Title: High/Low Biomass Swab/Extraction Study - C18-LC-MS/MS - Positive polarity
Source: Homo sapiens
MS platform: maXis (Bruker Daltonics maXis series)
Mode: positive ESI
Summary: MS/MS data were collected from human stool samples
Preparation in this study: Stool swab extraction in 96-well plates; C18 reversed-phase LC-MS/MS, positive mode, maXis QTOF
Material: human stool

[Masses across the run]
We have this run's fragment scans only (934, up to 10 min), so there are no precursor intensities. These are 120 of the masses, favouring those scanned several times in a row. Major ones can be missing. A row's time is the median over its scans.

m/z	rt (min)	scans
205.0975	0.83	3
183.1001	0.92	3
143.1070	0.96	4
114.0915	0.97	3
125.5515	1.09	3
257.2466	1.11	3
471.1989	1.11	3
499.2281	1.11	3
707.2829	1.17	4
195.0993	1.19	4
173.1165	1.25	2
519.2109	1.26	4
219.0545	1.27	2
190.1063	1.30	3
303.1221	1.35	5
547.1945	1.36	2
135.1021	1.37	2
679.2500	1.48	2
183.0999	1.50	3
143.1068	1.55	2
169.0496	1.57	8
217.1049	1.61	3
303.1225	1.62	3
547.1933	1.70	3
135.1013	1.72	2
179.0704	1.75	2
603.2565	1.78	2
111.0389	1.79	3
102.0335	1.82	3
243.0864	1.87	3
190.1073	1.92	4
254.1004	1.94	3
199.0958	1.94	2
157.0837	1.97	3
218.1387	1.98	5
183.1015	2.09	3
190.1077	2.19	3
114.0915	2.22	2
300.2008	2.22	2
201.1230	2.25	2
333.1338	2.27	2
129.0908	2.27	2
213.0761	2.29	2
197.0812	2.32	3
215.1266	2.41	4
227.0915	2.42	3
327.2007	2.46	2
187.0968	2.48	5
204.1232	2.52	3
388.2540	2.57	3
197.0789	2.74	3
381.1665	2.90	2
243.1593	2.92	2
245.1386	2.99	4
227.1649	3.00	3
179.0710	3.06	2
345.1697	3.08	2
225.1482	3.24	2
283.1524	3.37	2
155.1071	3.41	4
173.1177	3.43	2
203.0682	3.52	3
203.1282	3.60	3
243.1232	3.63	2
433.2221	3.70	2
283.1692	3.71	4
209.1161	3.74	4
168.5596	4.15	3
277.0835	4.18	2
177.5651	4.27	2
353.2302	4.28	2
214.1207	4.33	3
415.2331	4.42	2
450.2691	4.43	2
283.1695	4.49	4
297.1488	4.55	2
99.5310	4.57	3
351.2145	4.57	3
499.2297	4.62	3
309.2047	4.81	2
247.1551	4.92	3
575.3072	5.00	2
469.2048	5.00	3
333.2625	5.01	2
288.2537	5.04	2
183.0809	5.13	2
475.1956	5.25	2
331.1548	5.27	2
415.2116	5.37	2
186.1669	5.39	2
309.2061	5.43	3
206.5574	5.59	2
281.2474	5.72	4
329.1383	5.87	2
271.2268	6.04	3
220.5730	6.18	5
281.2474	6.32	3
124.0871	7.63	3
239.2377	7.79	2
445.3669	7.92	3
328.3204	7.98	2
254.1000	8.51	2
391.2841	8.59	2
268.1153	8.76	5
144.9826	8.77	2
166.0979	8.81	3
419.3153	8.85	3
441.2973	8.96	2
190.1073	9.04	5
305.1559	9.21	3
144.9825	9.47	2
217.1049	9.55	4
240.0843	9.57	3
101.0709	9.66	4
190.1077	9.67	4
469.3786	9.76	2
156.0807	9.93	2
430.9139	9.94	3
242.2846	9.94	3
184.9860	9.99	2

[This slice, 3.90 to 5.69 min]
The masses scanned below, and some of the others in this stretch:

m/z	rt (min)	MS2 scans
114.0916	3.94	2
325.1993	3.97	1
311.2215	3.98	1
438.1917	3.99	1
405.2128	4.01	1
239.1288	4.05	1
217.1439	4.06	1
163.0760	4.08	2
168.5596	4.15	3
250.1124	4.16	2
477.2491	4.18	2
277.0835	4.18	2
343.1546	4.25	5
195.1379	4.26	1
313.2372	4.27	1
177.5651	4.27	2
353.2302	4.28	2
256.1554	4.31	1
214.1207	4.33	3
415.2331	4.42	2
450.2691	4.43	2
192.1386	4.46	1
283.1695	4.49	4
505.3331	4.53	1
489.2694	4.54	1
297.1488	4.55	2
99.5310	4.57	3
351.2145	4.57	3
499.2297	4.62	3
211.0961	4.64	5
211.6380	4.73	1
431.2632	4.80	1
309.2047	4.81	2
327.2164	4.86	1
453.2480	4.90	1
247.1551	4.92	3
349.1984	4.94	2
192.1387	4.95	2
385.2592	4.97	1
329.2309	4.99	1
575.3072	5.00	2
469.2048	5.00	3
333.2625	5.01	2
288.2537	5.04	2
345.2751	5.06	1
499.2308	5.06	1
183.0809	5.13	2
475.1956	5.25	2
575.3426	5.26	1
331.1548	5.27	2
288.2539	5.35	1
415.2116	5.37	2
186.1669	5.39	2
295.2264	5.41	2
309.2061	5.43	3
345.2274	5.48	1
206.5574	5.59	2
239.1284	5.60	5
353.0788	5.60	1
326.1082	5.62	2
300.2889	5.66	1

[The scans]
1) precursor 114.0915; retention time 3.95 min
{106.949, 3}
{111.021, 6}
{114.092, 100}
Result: Tentative composition C6H12NO+. A better scan would help confirm this.

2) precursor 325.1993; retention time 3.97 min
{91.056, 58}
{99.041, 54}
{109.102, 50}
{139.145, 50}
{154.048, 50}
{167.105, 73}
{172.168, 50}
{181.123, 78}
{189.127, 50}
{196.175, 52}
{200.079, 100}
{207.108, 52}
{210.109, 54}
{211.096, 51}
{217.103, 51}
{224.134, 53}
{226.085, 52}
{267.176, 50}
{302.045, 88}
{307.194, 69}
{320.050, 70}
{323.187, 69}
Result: Tentative composition C18H29O5+. A better scan would help confirm this. Much of the strong signal is not assigned to this ion.

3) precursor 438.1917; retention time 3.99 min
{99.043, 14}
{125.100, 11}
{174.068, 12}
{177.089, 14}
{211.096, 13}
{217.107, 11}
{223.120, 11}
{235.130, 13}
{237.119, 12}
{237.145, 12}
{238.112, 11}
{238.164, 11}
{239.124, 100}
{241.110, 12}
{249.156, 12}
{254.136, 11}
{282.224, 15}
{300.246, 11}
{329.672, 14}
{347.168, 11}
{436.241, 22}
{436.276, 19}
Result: No confident match or formula.

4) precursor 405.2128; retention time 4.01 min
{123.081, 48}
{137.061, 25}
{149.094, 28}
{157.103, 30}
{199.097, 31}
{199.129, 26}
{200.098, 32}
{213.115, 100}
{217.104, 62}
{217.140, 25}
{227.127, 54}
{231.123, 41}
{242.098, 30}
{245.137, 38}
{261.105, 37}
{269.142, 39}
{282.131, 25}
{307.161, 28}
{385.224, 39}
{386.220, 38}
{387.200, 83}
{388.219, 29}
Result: Ion formula C19H33O9+; adduct and structure open. A better scan would help confirm this. Much of the strong signal is not assigned to this ion.

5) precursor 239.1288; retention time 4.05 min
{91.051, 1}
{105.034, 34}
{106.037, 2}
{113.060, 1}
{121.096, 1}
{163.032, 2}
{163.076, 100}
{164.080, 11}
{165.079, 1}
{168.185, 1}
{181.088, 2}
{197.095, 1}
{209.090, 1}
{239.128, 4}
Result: C13H19O4+; most likely C13H18O4 as [M+H]+. No structure assigned.
Peak formulas, by exact mass:
  105.034: C7H5O+
  163.076: C10H11O2+ (C3H8O2 lost)
  239.128: C13H19O4+ precursor

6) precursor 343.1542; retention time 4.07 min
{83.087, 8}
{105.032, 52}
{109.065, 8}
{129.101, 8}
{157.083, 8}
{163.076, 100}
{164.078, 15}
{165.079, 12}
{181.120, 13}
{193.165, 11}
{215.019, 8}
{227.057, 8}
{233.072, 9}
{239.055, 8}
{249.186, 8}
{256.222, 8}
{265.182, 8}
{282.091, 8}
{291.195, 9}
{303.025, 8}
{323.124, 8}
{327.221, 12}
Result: Tentatively Di(propylene glycol) dibenzoate, CC(COCC(C)OC(=O)c1ccccc1)OC(=O)c1ccccc1 or a related isomer (C20H22O5, [M+H]+). Much of the strong signal is not assigned to this ion.

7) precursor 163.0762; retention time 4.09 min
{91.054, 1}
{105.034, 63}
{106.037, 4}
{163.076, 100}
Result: Ion formula C10H11O2+; adduct and structure open. May be an in-source fragment.
Peak formulas, by exact mass:
  105.034: C7H5O+ (C3H6O lost)
  163.076: C10H11O2+ precursor

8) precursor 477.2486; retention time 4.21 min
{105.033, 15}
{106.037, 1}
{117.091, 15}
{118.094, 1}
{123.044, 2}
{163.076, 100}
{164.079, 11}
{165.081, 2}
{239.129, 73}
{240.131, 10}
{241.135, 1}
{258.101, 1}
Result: Ion formula C26H37O8+; adduct and structure open.
Peak formulas, by exact mass:
  105.033: C7H5O+
  117.091: C6H13O2+
  163.076: C10H11O2+
  239.129: C13H19O4+

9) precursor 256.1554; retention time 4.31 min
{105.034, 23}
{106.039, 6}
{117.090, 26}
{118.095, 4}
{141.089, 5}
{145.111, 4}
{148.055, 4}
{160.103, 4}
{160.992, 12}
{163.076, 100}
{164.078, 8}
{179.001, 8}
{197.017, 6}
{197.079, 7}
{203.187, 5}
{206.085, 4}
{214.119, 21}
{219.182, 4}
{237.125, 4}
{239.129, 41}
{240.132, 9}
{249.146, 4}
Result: C13H22NO4+; most likely C13H18O4 as [M+NH4]+. No structure assigned.
Peak formulas, by exact mass:
  105.034: C7H5O+
  117.090: C6H13O2+
  163.076: C10H11O2+
  197.079: C10H13O4+ (C3H9N lost)
  239.129: C13H19O4+ (NH3 lost)

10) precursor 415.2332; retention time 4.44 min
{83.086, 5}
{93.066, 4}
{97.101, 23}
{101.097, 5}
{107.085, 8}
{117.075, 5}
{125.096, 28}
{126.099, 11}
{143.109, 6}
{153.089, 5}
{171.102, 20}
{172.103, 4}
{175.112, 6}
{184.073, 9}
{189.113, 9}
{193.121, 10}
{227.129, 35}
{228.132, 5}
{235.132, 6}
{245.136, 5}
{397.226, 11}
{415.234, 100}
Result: Ion formula C21H35O8+; adduct and structure open. May be an in-source fragment.
Peak formulas, by exact mass:
  83.086: C6H11+
  97.101: C7H13+
  101.097: C6H13O+
  107.085: C8H11+
  125.096: C8H13O+
  171.102: C9H15O3+
  175.112: C12H15O+
  189.113: C9H17O4+
  193.121: C12H17O2+
  227.129: C12H19O4+
  235.132: C14H19O3+
  397.226: C21H33O7+ (H2O lost)
  415.234: C21H35O8+ precursor

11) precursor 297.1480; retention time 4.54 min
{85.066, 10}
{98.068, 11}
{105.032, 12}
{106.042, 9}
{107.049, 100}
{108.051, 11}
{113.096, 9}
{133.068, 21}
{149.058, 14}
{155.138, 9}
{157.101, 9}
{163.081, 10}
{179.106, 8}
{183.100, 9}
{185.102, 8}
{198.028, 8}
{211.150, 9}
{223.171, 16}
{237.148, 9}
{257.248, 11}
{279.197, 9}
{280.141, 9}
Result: Tentative composition C19H21O3+.

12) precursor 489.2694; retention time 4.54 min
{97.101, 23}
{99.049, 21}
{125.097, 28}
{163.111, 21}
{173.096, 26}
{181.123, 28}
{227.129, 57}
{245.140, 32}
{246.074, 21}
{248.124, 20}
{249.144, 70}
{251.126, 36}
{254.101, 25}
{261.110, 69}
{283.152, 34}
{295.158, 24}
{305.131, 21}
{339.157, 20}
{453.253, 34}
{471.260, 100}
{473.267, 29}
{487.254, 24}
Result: Neutral losses: H2O to 471.260. Small ions: 97.101 C7H13+. Candidate ion formulas, none certain: C25H37N4O6+, score 0.09.

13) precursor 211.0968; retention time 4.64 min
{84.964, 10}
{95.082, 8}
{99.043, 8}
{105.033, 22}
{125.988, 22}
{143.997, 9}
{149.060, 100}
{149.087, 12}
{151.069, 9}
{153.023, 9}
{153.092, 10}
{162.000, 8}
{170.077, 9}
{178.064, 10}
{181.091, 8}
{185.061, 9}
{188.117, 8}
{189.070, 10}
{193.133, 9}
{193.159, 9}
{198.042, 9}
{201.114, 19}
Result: Ion formula C11H15O4+; adduct and structure open.
Peak formulas, by exact mass:
  99.043: C5H7O2+
  105.033: C7H5O+
  149.060: C9H9O2+ (C2H6O2 lost)
  153.092: C9H13O2+ (C2H2O2 lost)

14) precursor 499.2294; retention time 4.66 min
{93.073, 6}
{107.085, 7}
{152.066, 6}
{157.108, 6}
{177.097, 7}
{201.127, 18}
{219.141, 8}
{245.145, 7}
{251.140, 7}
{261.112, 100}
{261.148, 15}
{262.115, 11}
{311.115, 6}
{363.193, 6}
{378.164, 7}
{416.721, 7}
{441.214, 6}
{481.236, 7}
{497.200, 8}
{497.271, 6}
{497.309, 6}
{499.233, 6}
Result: Tentative composition C26H36NaO8+. A better scan would help confirm this.
Peak formulas, by exact mass:
  107.085: C8H11+
  251.140: C16H20NaO+
  311.115: C15H19O7+
  499.233: C26H36NaO8+ precursor

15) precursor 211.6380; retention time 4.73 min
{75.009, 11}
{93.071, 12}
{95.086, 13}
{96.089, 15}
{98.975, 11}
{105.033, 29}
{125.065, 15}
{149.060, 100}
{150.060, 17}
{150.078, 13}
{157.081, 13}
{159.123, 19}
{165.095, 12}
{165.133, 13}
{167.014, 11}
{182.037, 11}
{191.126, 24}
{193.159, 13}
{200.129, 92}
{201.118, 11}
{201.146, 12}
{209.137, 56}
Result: Unassigned.

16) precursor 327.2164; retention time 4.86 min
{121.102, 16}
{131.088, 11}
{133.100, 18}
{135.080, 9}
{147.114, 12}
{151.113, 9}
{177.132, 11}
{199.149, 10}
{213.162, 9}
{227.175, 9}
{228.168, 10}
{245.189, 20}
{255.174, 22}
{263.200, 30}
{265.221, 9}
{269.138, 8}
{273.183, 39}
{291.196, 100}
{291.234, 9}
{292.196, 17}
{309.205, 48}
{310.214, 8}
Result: Tentative composition C18H31O5+.
Peak formulas, by exact mass:
  121.102: C9H13+
  133.100: C10H13+
  135.080: C9H11O+
  151.113: C10H15O+
  199.149: C15H19+
  213.162: C16H21+
  245.189: C17H25O+
  255.174: C18H23O+
  263.200: C17H27O2+ (CH2O2 + H2O lost)
  269.138: C14H21O5+ (C4H10 lost)
  273.183: C18H25O2+ (3 H2O lost)
  291.196: C18H27O3+ (2 H2O lost)
  309.205: C18H29O4+ (H2O lost)

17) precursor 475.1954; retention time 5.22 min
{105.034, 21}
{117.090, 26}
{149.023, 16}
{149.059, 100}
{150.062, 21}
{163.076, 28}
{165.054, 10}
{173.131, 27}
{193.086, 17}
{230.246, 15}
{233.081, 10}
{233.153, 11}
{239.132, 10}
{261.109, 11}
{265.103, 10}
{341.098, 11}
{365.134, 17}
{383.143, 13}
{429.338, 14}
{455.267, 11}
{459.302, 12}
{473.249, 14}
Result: Unknown.

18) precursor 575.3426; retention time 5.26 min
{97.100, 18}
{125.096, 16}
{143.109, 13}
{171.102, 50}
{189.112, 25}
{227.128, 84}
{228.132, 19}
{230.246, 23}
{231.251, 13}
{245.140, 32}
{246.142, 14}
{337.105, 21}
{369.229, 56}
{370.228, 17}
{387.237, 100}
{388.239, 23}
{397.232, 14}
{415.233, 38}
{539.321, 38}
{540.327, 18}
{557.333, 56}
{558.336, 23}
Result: C29H51O11+; most likely C29H50O11 as [M+H]+. No structure assigned.
Peak formulas, by exact mass:
  97.100: C7H13+
  125.096: C8H13O+
  171.102: C9H15O3+
  189.112: C9H17O4+
  227.128: C12H19O4+
  245.140: C12H21O5+
  369.229: C20H33O6+
  387.237: C20H35O7+
  415.233: C21H35O8+
  539.321: C29H47O9+ (2 H2O lost)
  557.333: C29H49O10+ (H2O lost)

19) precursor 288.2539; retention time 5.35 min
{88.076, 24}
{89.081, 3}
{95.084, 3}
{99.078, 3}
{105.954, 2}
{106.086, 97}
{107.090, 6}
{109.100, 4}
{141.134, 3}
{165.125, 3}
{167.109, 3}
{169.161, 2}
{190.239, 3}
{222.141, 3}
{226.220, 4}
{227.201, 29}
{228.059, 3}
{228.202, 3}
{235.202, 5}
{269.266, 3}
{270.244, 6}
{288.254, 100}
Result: Lauryl diethanolamide, CCCCCCCCCCCC(=O)N(CCO)CCO or a close isomer (C16H33NO3, [M+H]+).
Peak formulas, by exact mass:
  88.076: C4H10NO+
  106.086: C4H12NO2+
  109.100: C8H13+
  227.201: C14H27O2+ (C2H7NO lost)
  270.244: C16H32NO2+ (H2O lost)
  288.254: C16H34NO3+ precursor
Chance of each structure for C16H33NO3 [M+H]+:
  Lauryl diethanolamide, CCCCCCCCCCCC(=O)N(CCO)CCO, p=15%
  not listed, p=85%

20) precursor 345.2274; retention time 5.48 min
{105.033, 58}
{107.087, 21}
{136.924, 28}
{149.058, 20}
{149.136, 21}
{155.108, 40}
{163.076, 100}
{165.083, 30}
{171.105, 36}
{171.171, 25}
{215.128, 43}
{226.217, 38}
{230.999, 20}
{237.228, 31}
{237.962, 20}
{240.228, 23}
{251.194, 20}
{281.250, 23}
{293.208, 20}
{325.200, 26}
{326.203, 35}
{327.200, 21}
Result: Small ions: 155.108 C9H15O2+, 107.087 C8H11+. Candidate ion formulas, none certain: C18H33O6+, score 0.36.

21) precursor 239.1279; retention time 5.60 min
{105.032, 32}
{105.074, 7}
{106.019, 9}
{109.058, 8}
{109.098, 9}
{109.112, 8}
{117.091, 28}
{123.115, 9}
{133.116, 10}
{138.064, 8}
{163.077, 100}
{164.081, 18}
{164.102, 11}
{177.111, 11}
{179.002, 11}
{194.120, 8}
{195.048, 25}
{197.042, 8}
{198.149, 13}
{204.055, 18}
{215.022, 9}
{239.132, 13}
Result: C13H19O4+; most likely C13H18O4 as [M+H]+. No structure assigned.
Peak formulas, by exact mass:
  105.032: C7H5O+
  117.091: C6H13O2+
  163.077: C10H11O2+ (C3H8O2 lost)
Chance of each structure for C13H18O4 [M+H]+:
  1-(2-hydroxypropoxy)propan-2-yl benzoate, CC(O)COCC(C)OC(=O)c1ccccc1, p=29%
  1-(1-hydroxypropan-2-yloxy)propan-2-yl benzoate, CC(CO)OCC(C)OC(=O)c1ccccc1, p=6%
  not listed, p=65%

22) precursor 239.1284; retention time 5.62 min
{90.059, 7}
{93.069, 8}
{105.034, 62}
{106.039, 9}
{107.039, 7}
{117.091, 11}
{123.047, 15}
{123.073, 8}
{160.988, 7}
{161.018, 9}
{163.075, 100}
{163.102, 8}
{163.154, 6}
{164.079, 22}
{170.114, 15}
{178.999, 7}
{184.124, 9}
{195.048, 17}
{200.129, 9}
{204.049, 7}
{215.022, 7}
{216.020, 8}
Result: C13H19O4+; most likely C13H18O4 as [M+H]+. No structure assigned.
Peak formulas, by exact mass:
  93.069: C7H9+
  105.034: C7H5O+
  117.091: C6H13O2+
  163.075: C10H11O2+ (C3H8O2 lost)
Chance of each structure for C13H18O4 [M+H]+:
  1-(2-hydroxypropoxy)propan-2-yl benzoate, CC(O)COCC(C)OC(=O)c1ccccc1, p=37%
  1-(1-hydroxypropan-2-yloxy)propan-2-yl benzoate, CC(CO)OCC(C)OC(=O)c1ccccc1, p=9%
  not listed, p=54%

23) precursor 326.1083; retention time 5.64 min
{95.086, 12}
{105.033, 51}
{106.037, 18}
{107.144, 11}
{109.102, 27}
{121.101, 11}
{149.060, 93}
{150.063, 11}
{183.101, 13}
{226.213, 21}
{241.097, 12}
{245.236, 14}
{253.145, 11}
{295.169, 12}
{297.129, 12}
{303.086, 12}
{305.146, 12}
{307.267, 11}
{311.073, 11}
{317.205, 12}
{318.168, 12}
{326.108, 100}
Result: Small ions: 109.102 C8H13+, 95.086 C7H11+.

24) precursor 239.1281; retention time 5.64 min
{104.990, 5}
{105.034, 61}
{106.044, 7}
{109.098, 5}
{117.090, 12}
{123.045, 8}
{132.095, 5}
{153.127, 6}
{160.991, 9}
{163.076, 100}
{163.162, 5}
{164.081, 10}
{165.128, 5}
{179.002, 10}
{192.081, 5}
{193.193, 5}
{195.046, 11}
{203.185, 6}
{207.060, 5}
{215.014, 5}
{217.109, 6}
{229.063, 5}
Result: C13H19O4+; most likely C13H18O4 as [M+H]+. No structure assigned. Class: Benzene and substituted derivatives.
Peak formulas, by exact mass:
  105.034: C7H5O+
  117.090: C6H13O2+
  123.045: C7H7O2+
  153.127: C10H17O+ (C3H2O3 lost)
  163.076: C10H11O2+ (C3H8O2 lost)
  165.128: C11H17O+ (C2H2O3 lost)
Chance of each structure for C13H18O4 [M+H]+:
  1-(2-hydroxypropoxy)propan-2-yl benzoate, CC(O)COCC(C)OC(=O)c1ccccc1, p=38%
  1-(1-hydroxypropan-2-yloxy)propan-2-yl benzoate, CC(CO)OCC(C)OC(=O)c1ccccc1, p=11%
  (2,4-dihydroxy-3-methylpentyl) benzoate, CC(O)C(C)C(O)COC(=O)c1ccccc1, p=5%
  not listed, p=46%

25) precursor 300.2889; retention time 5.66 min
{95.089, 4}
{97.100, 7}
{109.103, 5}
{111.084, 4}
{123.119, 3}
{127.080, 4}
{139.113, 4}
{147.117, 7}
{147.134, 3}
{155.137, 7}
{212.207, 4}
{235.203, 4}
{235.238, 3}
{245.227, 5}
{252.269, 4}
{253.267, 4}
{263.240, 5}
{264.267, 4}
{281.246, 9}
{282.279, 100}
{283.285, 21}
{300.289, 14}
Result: C18H38NO2+; most likely C18H37NO2 as [M+H]+. No structure assigned.
Peak formulas, by exact mass:
  97.100: C7H13+
  139.113: C9H15O+
  147.117: C11H15+
  252.269: C17H34N+ (CH4O2 lost)
  264.267: C18H34N+ (2 H2O lost)
  282.279: C18H36NO+ (H2O lost)
  300.289: C18H38NO2+ precursor

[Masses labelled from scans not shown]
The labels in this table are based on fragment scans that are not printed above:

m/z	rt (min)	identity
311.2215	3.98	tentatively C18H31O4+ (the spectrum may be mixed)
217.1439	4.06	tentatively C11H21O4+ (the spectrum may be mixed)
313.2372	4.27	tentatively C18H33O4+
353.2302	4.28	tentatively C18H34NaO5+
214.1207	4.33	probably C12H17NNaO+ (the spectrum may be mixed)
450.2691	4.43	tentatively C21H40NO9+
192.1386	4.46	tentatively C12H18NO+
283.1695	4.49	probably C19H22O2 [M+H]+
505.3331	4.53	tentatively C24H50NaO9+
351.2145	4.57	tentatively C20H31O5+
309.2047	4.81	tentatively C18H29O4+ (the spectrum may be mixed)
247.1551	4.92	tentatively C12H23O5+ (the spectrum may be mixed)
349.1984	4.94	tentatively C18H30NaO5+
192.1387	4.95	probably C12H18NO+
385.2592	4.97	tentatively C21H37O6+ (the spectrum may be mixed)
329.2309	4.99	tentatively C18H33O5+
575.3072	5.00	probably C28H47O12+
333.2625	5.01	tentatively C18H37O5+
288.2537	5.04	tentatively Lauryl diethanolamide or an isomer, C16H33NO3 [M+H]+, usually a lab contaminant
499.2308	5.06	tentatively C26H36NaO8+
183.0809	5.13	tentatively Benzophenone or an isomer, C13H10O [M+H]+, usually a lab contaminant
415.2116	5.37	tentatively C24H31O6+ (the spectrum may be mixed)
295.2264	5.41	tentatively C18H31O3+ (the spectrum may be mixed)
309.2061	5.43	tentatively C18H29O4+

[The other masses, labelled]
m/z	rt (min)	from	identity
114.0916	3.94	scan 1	tentatively C6H12NO+
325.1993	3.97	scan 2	tentatively C18H29O5+ (the spectrum may be mixed)
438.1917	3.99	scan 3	unknown
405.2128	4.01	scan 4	probably C19H33O9+ (the spectrum may be mixed)
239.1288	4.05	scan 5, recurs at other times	probably C13H18O4 [M+H]+ (perhaps background, or a peak's tail)
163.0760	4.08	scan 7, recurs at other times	C10H11O2+ (perhaps background, or a peak's tail)
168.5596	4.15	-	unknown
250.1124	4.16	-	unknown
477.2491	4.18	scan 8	C26H37O8+
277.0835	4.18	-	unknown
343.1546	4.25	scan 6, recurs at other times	tentatively Di(propylene glycol) dibenzoate or an isomer, C20H22O5 [M+H]+ (the spectrum may be mixed), usually a lab contaminant (perhaps background, or a peak's tail)
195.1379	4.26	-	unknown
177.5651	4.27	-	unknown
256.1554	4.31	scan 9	probably C13H18O4 [M+NH4]+
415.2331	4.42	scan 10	probably C21H35O8+
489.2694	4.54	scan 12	unknown
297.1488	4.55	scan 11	tentatively C19H21O3+
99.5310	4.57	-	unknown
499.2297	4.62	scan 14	tentatively C26H36NaO8+
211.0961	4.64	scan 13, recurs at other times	C11H15O4+ (perhaps background, or a peak's tail)
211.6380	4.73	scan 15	unknown
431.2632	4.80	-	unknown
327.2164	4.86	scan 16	tentatively C18H31O5+
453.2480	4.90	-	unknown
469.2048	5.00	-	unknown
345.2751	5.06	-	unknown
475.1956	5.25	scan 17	unknown
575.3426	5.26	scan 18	probably C29H50O11 [M+H]+
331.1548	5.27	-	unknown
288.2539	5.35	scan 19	Lauryl diethanolamide or an isomer, C16H33NO3 [M+H]+, usually a lab contaminant
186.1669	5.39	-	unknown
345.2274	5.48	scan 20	unknown
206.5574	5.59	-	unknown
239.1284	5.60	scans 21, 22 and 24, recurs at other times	probably C13H18O4 [M+H]+ (perhaps background, or a peak's tail)
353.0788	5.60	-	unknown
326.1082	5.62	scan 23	unknown
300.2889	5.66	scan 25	probably C18H37NO2 [M+H]+